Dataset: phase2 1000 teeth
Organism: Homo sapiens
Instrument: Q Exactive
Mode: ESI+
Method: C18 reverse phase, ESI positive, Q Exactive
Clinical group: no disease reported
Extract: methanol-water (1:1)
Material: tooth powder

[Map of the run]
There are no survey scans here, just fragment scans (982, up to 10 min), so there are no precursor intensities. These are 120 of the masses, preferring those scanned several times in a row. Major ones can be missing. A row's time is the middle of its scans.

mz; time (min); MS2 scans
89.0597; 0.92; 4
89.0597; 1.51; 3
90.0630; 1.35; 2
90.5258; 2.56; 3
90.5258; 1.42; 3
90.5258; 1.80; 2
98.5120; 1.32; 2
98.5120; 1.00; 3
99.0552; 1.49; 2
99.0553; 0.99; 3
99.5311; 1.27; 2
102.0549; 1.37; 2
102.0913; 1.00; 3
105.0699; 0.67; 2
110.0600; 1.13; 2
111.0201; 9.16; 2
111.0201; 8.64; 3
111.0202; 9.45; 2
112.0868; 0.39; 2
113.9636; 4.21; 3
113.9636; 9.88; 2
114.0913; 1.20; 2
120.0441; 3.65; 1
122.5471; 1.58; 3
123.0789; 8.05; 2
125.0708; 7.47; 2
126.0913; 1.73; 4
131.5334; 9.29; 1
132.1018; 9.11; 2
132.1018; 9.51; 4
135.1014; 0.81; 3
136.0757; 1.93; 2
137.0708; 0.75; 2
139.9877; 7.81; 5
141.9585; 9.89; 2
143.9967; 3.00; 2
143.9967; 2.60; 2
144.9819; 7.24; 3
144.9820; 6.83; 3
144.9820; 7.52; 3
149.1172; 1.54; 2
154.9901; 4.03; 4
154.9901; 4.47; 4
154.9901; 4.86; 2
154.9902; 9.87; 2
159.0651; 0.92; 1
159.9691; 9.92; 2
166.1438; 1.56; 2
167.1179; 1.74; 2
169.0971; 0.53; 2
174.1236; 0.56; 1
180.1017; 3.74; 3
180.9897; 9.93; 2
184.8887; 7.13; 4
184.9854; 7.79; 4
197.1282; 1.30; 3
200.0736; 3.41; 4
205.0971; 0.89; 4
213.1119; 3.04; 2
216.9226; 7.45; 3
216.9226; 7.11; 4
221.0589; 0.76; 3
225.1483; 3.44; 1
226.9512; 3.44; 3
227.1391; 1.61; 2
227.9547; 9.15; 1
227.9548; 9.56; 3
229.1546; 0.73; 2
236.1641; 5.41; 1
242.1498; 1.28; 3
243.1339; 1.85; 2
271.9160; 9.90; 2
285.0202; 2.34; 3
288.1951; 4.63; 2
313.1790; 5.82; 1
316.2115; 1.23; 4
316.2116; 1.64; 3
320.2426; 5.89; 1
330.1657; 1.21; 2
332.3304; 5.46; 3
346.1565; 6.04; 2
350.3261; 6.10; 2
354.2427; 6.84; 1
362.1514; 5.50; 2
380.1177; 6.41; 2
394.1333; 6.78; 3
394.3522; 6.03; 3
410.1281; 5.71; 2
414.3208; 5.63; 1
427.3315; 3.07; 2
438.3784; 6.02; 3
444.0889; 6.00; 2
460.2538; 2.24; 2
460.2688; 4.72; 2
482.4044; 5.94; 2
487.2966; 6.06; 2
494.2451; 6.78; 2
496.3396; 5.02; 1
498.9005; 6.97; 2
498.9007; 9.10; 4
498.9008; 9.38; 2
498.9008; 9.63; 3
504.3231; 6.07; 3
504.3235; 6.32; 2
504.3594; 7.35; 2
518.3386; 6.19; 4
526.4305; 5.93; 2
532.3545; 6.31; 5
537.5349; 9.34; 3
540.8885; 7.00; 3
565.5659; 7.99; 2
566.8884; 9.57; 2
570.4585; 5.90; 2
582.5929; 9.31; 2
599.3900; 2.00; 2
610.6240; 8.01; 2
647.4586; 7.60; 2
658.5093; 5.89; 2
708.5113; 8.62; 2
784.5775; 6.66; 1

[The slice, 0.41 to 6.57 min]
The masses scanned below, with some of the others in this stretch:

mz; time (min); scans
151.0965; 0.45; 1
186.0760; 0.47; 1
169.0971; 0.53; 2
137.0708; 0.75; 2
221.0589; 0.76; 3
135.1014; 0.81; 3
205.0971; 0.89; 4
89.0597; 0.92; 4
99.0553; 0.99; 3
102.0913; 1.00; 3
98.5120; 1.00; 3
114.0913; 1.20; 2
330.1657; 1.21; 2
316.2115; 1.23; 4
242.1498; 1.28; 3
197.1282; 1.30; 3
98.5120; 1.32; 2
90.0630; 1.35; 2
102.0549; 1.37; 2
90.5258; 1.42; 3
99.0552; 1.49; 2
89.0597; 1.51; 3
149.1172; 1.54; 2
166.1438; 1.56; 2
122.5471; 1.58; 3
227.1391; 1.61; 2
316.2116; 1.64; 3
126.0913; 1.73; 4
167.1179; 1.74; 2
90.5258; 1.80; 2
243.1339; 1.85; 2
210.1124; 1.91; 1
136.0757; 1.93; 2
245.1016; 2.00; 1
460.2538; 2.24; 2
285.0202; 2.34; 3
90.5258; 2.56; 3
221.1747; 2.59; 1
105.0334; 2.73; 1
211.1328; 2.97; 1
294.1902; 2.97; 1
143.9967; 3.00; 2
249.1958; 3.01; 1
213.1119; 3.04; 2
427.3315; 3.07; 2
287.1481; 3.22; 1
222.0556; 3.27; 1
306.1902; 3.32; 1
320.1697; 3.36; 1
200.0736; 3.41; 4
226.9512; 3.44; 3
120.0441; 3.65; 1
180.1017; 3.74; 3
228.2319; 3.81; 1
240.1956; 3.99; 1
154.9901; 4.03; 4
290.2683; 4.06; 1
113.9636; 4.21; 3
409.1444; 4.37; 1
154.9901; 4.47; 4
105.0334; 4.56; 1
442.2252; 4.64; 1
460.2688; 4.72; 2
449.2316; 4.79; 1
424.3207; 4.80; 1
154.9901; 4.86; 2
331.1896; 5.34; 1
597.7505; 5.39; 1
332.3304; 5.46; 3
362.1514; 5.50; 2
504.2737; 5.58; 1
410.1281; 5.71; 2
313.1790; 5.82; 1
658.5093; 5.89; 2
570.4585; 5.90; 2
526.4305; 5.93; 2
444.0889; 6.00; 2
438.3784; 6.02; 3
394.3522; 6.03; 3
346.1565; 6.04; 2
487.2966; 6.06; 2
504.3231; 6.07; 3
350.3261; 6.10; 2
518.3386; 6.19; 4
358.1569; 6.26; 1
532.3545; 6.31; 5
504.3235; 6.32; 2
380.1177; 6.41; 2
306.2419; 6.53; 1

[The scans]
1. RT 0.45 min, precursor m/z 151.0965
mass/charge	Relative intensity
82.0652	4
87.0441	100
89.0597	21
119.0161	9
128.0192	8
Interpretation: Ion formula C6H15O4+; adduct and structure open.
Peaks: 89.0597 C4H9O2+ (C2H6O2 lost); 87.0441 C4H7O2+

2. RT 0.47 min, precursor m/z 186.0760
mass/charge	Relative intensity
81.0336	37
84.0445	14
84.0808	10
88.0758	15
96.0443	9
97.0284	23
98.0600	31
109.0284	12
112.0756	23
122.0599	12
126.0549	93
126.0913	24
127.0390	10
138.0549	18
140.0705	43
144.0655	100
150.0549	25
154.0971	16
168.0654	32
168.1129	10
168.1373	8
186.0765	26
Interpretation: Ion formula C8H12NO4+; adduct and structure open.
Peaks: 186.0765 C8H12NO4+ precursor; 168.0654 C8H10NO3+ (H2O lost); 150.0549 C8H8NO2+ (2 H2O lost); 144.0655 C6H10NO3+ (C2H2O lost); 140.0705 C7H10NO2+ (CH2O2 lost); 138.0549 C7H8NO2+ (CH4O2 lost); 127.0390 C6H7O3+ (C2H5NO lost); 126.0549 C6H8NO2+ (C2H4O2 lost); 122.0599 C7H8NO+ (CH2O2 + H2O lost); 112.0756 C6H10NO+ (C2H2O3 lost); 109.0284 C6H5O2+ (C2H7NO2 lost); 98.0600 C5H8NO+ (C3H4O3 lost); 97.0284 C5H5O2+ (C3H7NO2 lost); 96.0443 C5H6NO+ (C3H6O3 lost); 88.0758 C4H10NO+ (C4H2O3 lost); 84.0808 C5H10N+; 84.0445 C4H6NO+; 81.0336 C5H5O+

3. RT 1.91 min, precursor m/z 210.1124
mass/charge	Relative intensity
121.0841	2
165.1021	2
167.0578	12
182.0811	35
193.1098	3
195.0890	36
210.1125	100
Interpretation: C11H16NO3+; most likely C11H15NO3 as [M+H]+. No structure assigned. Class: Benzene and substituted derivatives.
Peaks: 210.1125 C11H16NO3+ precursor; 195.0890 C10H13NO3+•; 182.0811 C9H12NO3+ (C2H4 lost); 167.0578 C8H9NO3+•
Candidates for C11H15NO3 [M+H]+, with the chance of each: 0.19 CCOC(=O)c1ccc(N(C)C)c(O)c1 (in silico); 0.81 none of these

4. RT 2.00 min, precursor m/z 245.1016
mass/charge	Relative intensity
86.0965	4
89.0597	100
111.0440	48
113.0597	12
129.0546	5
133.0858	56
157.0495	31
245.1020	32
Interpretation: Tentative composition C11H17O6+.
Peaks: 245.1020 C11H17O6+ precursor; 157.0495 C7H9O4+ (C4H8O2 lost); 133.0858 C6H13O3+; 129.0546 C6H9O3+; 113.0597 C6H9O2+; 111.0440 C6H7O2+; 89.0597 C4H9O2+

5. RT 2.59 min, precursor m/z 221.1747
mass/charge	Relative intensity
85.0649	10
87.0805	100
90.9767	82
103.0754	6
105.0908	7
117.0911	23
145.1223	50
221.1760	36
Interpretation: C11H25O4+; most likely C11H24O4 as [M+H]+. No structure assigned.
Peaks: 221.1760 C11H25O4+ precursor; 145.1223 C8H17O2+ (C3H8O2 lost); 117.0911 C6H13O2+; 105.0908 C5H13O2+; 103.0754 C5H11O2+; 87.0805 C5H11O+; 85.0649 C5H9O+

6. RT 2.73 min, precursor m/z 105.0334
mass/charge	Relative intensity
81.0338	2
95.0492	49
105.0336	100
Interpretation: Tentative composition C7H5O+.

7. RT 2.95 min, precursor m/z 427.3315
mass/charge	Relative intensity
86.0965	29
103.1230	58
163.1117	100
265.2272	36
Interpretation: C27H43N2O2+; most likely C27H42N2O2 as [M+H]+. No structure assigned. Class: Benzene and substituted derivatives.
Peaks: 265.2272 C16H29N2O+; 163.1117 C11H15O+; 103.1230 C5H15N2+; 86.0965 C5H12N+

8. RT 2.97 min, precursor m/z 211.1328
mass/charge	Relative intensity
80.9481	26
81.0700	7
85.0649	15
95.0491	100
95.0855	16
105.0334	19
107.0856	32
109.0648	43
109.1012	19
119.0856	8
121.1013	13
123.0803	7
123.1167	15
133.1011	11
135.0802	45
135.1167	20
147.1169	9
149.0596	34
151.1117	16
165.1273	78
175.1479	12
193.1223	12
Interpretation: C12H19O3+; most likely C12H18O3 as [M+H]+. No structure assigned.
Peaks: 193.1223 C12H17O2+ (H2O lost); 165.1273 C11H17O+ (CH2O2 lost); 151.1117 C10H15O+ (C2H4O2 lost); 149.0596 C9H9O2+; 147.1169 C11H15+ (CH2O2 + H2O lost); 135.1167 C10H15+ (C2H4O3 lost); 135.0802 C9H11O+ (C3H8O2 lost); 133.1011 C10H13+ (C2H6O3 lost); 123.1167 C9H15+ (C3H4O3 lost); 123.0803 C8H11O+ (C4H8O2 lost); 121.1013 C9H13+ (C3H6O3 lost); 119.0856 C9H11+ (C3H8O3 lost); 109.1012 C8H13+; 109.0648 C7H9O+; 107.0856 C8H11+; 105.0334 C7H5O+; 95.0855 C7H11+; 95.0491 C6H7O+; 85.0649 C5H9O+; 81.0700 C6H9+

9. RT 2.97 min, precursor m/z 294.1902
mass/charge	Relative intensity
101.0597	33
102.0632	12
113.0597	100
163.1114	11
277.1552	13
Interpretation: Ranked ion formulas (unconfirmed): C13H28NO6+, score 0.52. Under C13H28NO6+: assigned ions: 163.1114 C11H15O+, 113.0597 C6H9O2+, 101.0597 C5H9O2+.

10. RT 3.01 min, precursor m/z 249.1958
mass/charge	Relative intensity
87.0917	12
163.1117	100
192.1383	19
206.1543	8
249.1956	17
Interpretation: Ion formula C15H25N2O+; adduct and structure open.
Peaks: 249.1956 C15H25N2O+ precursor; 206.1543 C13H20NO+ (C2H5N lost); 192.1383 C12H18NO+ (C3H7N lost); 163.1117 C11H15O+ (C4H10N2 lost); 87.0917 C4H11N2+

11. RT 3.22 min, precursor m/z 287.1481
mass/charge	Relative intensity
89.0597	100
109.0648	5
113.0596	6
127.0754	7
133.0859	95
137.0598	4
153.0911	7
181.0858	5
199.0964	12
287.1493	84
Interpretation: Formula only (level 4): ion C14H23O6+; adduct uncertain.
Peaks: 287.1493 C14H23O6+ precursor; 199.0964 C10H15O4+ (C4H8O2 lost); 181.0858 C10H13O3+; 153.0911 C9H13O2+; 137.0598 C8H9O2+; 133.0859 C6H13O3+; 127.0754 C7H11O2+; 113.0596 C6H9O2+; 109.0648 C7H9O+; 89.0597 C4H9O2+

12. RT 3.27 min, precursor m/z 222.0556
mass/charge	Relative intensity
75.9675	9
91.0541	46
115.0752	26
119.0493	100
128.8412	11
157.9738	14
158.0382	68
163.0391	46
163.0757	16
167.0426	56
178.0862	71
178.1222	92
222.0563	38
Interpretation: Ion formula C9H13NNaO2S+; adduct and structure open. Another ion of the same compound would help confirm this.

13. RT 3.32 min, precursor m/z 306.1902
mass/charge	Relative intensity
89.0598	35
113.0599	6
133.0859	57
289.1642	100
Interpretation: Tentative composition C14H28NO6+.
Peaks: 289.1642 C14H25O6+ (NH3 lost); 133.0859 C6H13O3+; 113.0599 C6H9O2+; 89.0598 C4H9O2+

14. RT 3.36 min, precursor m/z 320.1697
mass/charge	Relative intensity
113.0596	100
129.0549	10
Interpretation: C14H26NO7+; most likely C14H22O7 as [M+NH4]+. No structure assigned.
Peaks: 129.0549 C6H9O3+; 113.0596 C6H9O2+
Candidates for C14H22O7 [M+NH4]+, with the chance of each: 0.15 C=C(C)C(=O)OCCOCCOCCOC(=O)CC(C)=O (in silico); 0.03 C=C(C)C(=O)OCCOCCOCCOC(=O)C(=C)CO (in silico); 0.82 none of these

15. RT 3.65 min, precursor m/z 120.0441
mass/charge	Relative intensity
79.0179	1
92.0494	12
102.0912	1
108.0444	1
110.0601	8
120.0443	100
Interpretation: C7H6NO+; most likely C7H5NO as [M+H]+. No structure assigned.
Peaks: 120.0443 C7H6NO+ precursor; 92.0494 C6H6N+ (CO lost); 79.0179 C5H3O+ (C2H3N lost)
Candidates for C7H5NO [M+H]+, with the chance of each: 0.34 2-Hydroxybenzonitrile, N#Cc1ccccc1O; 0.66 none of these

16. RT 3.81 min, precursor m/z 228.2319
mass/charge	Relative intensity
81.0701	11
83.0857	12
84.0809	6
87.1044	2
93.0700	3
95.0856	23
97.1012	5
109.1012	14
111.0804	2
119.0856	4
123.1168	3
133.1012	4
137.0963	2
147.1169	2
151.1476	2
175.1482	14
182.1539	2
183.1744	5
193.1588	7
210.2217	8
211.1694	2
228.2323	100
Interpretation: C14H30NO+; most likely C14H29NO as [M+H]+. No structure assigned.
Peaks: 228.2323 C14H30NO+ precursor; 210.2217 C14H28N+ (H2O lost); 183.1744 C12H23O+ (C2H7N lost); 151.1476 C11H19+; 123.1168 C9H15+; 111.0804 C7H11O+; 109.1012 C8H13+; 97.1012 C7H13+; 95.0856 C7H11+; 93.0700 C7H9+; 84.0809 C5H10N+; 83.0857 C6H11+; 81.0701 C6H9+
Candidates for C14H29NO [M+H]+, with the chance of each: 0.26 2-aminotetradec-3-en-1-ol, CCCCCCCCCCC=CC(N)CO; 0.74 none of these

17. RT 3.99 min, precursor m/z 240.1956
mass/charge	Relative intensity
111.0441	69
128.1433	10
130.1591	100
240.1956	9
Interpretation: C14H26NO2+; most likely C14H25NO2 as [M+H]+. No structure assigned.
Peaks: 240.1956 C14H26NO2+ precursor; 130.1591 C8H20N+; 128.1433 C8H18N+; 111.0441 C6H7O2+
Candidates for C14H25NO2 [M+H]+, with the chance of each: 0.45 [5-[(octylamino)methyl]furan-2-yl]methanol, CCCCCCCCNCc1ccc(CO)o1; 0.24 [5-[(dibutylamino)methyl]furan-2-yl]methanol, CCCCN(CCCC)Cc1ccc(CO)o1; 0.04 [5-[[bis(2-methylpropyl)amino]methyl]furan-2-yl]methanol, CC(C)CN(Cc1ccc(CO)o1)CC(C)C; 0.27 none of these

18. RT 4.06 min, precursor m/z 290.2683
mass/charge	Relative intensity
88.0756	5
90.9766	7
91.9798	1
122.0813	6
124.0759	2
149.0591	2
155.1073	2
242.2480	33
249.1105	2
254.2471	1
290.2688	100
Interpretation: Tentative composition C16H36NO3+.
Peaks: 290.2688 C16H36NO3+ precursor; 254.2471 C16H32NO+ (2 H2O lost); 242.2480 C15H32NO+ (CH4O2 lost); 155.1073 C9H15O2+; 122.0813 C4H12NO3+; 88.0756 C4H10NO+
Candidates for C16H36NO3 [M]+, with the chance of each: 0.25 dodecyl-hydroxy-bis(2-hydroxyethyl)azanium, CCCCCCCCCCCC[N+](O)(CCO)CCO; 0.06 CCCCCCCCCCCC[N+](CO)(CO)CCO (in silico); 0.69 none of these

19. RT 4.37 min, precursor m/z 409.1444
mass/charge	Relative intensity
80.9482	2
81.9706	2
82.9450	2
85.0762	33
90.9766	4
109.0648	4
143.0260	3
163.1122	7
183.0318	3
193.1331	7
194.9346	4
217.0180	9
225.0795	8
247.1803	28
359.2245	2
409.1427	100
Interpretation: Small ions: 163.1122 C11H15O+, 109.0648 C7H9O+, 85.0762 C4H9N2+. Ranked ion formulas (unconfirmed): C21H27Cl2N2O2+, score 0.49.

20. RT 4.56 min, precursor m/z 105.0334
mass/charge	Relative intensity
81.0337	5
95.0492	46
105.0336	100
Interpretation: C7H5O+; most likely C7H4O as [M+H]+. No structure assigned.

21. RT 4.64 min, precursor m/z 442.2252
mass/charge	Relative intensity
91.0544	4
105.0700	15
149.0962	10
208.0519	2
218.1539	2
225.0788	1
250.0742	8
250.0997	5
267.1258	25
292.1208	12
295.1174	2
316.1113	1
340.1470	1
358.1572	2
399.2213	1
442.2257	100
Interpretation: Small ions: 149.0962 C10H13O+, 105.0700 C8H9+, 91.0544 C7H7+. Commonly read as 91.0544 (benzyl or tropylium), though other structures fit. Ranked ion formulas (unconfirmed): C25H33ClN3O2+, score 0.16.

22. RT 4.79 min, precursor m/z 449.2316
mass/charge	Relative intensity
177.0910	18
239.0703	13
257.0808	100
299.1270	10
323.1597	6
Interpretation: Tentative composition C28H33O5+.
Peaks: 299.1270 C18H19O4+; 257.0808 C15H13O4+; 239.0703 C15H11O3+; 177.0910 C11H13O2+

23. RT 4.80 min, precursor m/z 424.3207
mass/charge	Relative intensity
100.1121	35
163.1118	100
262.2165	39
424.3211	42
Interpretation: C28H42NO2+; most likely C28H41NO2 as [M+H]+. No structure assigned. Class: Benzene and substituted derivatives.
Peaks: 424.3211 C28H42NO2+ precursor; 262.2165 C17H28NO+; 163.1118 C11H15O+; 100.1121 C6H14N+
Candidates for C28H41NO2 [M+H]+, with the chance of each: 0.49 CC(C)(C)c1ccc(O)c(CN(Cc2cc(C(C)(C)C)ccc2O)C2CCCCC2)c1; 0.05 Cc1cc(CN(Cc2cc(C)cc(C(C)C)c2O)C2CCCCC2)c(O)c(C(C)C)c1 (in silico); 0.46 none of these

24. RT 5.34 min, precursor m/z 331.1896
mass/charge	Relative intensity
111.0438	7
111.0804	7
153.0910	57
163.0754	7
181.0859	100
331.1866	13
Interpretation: Ion formula C20H27O4+; adduct and structure open.
Peaks: 331.1866 C20H27O4+ precursor; 181.0859 C10H13O3+; 163.0754 C10H11O2+; 153.0910 C9H13O2+; 111.0804 C7H11O+; 111.0438 C6H7O2+

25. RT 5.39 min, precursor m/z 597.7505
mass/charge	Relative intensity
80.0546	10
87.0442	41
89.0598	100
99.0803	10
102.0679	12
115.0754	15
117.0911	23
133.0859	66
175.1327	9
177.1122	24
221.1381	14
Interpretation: Small ions: 133.0859 C6H13O3+, 117.0911 C6H13O2+, 115.0754 C6H11O2+, 99.0803 C6H11O+, 89.0598 C4H9O2+, 87.0442 C4H7O2+. Commonly read as 133.0859 (polyethylene glycol unit), 89.0598 (polyethylene glycol unit), though other structures fit.

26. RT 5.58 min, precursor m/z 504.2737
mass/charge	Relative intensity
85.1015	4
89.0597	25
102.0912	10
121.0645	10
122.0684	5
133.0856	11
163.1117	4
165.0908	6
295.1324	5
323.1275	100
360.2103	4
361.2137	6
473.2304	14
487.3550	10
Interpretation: Precursor loses CH5N to 473.2304. Small ions: 102.0912 C5H12NO+, 89.0597 C4H9O2+. Commonly read as 89.0597 (polyethylene glycol unit), though other structures fit.

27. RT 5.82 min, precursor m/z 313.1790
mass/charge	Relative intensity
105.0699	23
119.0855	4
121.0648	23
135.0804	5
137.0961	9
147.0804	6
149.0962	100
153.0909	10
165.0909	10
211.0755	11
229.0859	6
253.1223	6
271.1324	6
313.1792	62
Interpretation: Tentative composition C20H25O3+.
Peaks: 313.1792 C20H25O3+ precursor; 271.1324 C17H19O3+ (C3H6 lost); 253.1223 C17H17O2+ (C3H8O lost); 229.0859 C14H13O3+ (C6H12 lost); 211.0755 C14H11O2+; 165.0909 C10H13O2+; 153.0909 C9H13O2+; 149.0962 C10H13O+; 147.0804 C10H11O+; 137.0961 C9H13O+; 135.0804 C9H11O+; 121.0648 C8H9O+; 119.0855 C9H11+; 105.0699 C8H9+

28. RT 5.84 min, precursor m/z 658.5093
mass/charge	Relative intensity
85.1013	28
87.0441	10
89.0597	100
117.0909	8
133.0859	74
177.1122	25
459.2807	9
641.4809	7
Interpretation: Level 3: related to the [M+NH4]+ ion of Polidocanol, CCCCCCCCCCCCOCCOCCOCCOCCOCCOCCOCCOCCOCCO, with +C3H6O (+58.0419 Da). So [M+NH4]+ of C33H68O11. Treat the relationship as a lead only.
Peaks: 641.4809 C33H69O11+ (NH3 lost); 177.1122 C8H17O4+; 133.0859 C6H13O3+; 117.0909 C6H13O2+; 89.0597 C4H9O2+; 87.0441 C4H7O2+; 85.1013 C6H13+

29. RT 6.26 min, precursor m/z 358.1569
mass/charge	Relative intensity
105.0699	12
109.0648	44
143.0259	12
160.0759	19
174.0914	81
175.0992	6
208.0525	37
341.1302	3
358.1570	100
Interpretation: Tentative composition C21H25ClNO2+.
Peaks: 358.1570 C21H25ClNO2+ precursor; 341.1302 C21H22ClO2+ (NH3 lost); 208.0525 C11H11ClNO+; 174.0914 C11H12NO+; 160.0759 C10H10NO+; 143.0259 C7H8ClO+; 109.0648 C7H9O+; 105.0699 C8H9+

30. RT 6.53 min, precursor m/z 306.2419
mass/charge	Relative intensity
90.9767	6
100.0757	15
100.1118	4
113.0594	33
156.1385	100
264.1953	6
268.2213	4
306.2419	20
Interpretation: Ion formula C19H32NO2+; adduct and structure open.
Peaks: 306.2419 C19H32NO2+ precursor; 264.1953 C16H26NO2+ (C3H6 lost); 156.1385 C9H18NO+; 113.0594 C6H9O2+; 100.1118 C6H14N+; 100.0757 C5H10NO+

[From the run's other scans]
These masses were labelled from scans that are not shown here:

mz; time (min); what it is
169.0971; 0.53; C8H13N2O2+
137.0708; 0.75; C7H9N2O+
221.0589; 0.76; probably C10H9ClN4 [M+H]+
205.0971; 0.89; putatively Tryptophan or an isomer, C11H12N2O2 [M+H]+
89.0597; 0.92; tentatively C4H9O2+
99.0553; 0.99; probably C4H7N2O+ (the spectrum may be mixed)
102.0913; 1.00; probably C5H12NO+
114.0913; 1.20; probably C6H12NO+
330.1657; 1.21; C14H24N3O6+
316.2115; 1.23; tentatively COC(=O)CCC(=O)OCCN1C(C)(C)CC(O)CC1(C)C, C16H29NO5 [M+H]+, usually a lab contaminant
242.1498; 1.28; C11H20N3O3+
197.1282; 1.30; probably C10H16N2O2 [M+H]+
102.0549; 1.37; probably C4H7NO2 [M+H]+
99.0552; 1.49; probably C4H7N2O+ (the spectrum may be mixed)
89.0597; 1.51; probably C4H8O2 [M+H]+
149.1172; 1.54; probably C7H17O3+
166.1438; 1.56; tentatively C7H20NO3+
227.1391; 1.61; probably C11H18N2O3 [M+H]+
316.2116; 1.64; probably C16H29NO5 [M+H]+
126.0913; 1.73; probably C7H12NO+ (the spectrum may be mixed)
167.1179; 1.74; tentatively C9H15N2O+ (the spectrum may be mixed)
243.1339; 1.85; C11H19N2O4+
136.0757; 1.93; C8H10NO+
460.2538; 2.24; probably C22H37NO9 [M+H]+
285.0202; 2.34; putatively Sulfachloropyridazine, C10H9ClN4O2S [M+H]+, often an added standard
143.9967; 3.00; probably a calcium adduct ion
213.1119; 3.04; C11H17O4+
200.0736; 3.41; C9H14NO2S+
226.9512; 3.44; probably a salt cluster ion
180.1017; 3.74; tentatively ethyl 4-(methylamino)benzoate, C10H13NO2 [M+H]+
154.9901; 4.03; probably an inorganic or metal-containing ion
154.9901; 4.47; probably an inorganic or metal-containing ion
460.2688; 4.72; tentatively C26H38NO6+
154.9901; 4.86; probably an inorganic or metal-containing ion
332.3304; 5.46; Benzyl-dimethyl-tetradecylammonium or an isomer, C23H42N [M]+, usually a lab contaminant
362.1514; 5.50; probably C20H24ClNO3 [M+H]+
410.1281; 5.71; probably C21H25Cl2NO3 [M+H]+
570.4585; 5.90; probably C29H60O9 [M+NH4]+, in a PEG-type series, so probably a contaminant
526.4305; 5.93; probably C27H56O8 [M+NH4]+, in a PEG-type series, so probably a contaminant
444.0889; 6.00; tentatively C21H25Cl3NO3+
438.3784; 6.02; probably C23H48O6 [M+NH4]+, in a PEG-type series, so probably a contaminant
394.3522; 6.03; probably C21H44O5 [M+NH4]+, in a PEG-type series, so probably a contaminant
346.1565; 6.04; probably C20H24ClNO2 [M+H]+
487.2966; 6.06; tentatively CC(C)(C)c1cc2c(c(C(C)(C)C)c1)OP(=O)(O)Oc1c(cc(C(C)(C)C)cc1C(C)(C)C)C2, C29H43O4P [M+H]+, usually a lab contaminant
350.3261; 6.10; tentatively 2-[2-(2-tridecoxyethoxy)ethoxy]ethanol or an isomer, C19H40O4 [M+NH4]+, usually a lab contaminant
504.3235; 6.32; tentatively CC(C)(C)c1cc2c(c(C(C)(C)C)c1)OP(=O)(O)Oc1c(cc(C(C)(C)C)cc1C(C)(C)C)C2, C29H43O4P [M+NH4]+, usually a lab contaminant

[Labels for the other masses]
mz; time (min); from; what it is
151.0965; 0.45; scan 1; C6H15O4+
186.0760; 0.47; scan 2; C8H12NO4+
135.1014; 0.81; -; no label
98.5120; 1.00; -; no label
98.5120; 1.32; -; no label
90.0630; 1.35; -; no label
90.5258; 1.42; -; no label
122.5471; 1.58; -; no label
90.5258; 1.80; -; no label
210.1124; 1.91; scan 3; probably C11H15NO3 [M+H]+
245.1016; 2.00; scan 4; tentatively C11H17O6+
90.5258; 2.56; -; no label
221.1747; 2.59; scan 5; probably C11H24O4 [M+H]+
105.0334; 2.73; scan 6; tentatively C7H5O+
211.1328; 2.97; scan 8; probably C12H18O3 [M+H]+
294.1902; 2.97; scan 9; no label
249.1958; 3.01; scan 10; C15H25N2O+
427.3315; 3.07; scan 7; probably C27H42N2O2 [M+H]+
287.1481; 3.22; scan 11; C14H23O6+
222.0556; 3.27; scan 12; probably C9H13NNaO2S+
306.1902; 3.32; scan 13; tentatively C14H28NO6+
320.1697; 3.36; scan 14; probably C14H22O7 [M+NH4]+
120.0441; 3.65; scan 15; probably C7H5NO [M+H]+
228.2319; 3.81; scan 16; probably C14H29NO [M+H]+
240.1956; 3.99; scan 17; probably C14H25NO2 [M+H]+
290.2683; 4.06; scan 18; tentatively C16H36NO3+
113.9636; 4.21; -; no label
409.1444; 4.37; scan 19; no label
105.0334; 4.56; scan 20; probably C7H4O [M+H]+
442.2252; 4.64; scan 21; no label
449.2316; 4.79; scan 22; tentatively C28H33O5+
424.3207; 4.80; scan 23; probably C28H41NO2 [M+H]+
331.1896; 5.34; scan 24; C20H27O4+
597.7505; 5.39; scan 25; no label
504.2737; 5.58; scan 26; no label
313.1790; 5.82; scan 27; tentatively C20H25O3+
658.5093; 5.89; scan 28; probably C33H68O11 [M+NH4]+
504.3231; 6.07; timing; probably [M+NH4]+ of the molecule that gives 487.2966 (C29H43O4P), usually a lab contaminant
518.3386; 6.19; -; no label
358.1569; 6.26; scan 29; tentatively C21H25ClNO2+
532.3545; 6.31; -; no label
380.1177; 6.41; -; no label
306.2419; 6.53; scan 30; C19H32NO2+

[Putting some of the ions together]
- At 6.06 min, 2 masses probably come from one molecule, tentatively CC(C)(C)c1cc2c(c(C(C)(C)C)c1)OP(=O)(O)Oc1c(cc(C(C)(C)C)cc1C(C)(C)C)C2 (C29H43O4P), usually a lab contaminant: 487.2966 [M+H]+ and 504.3231 [M+NH4]+.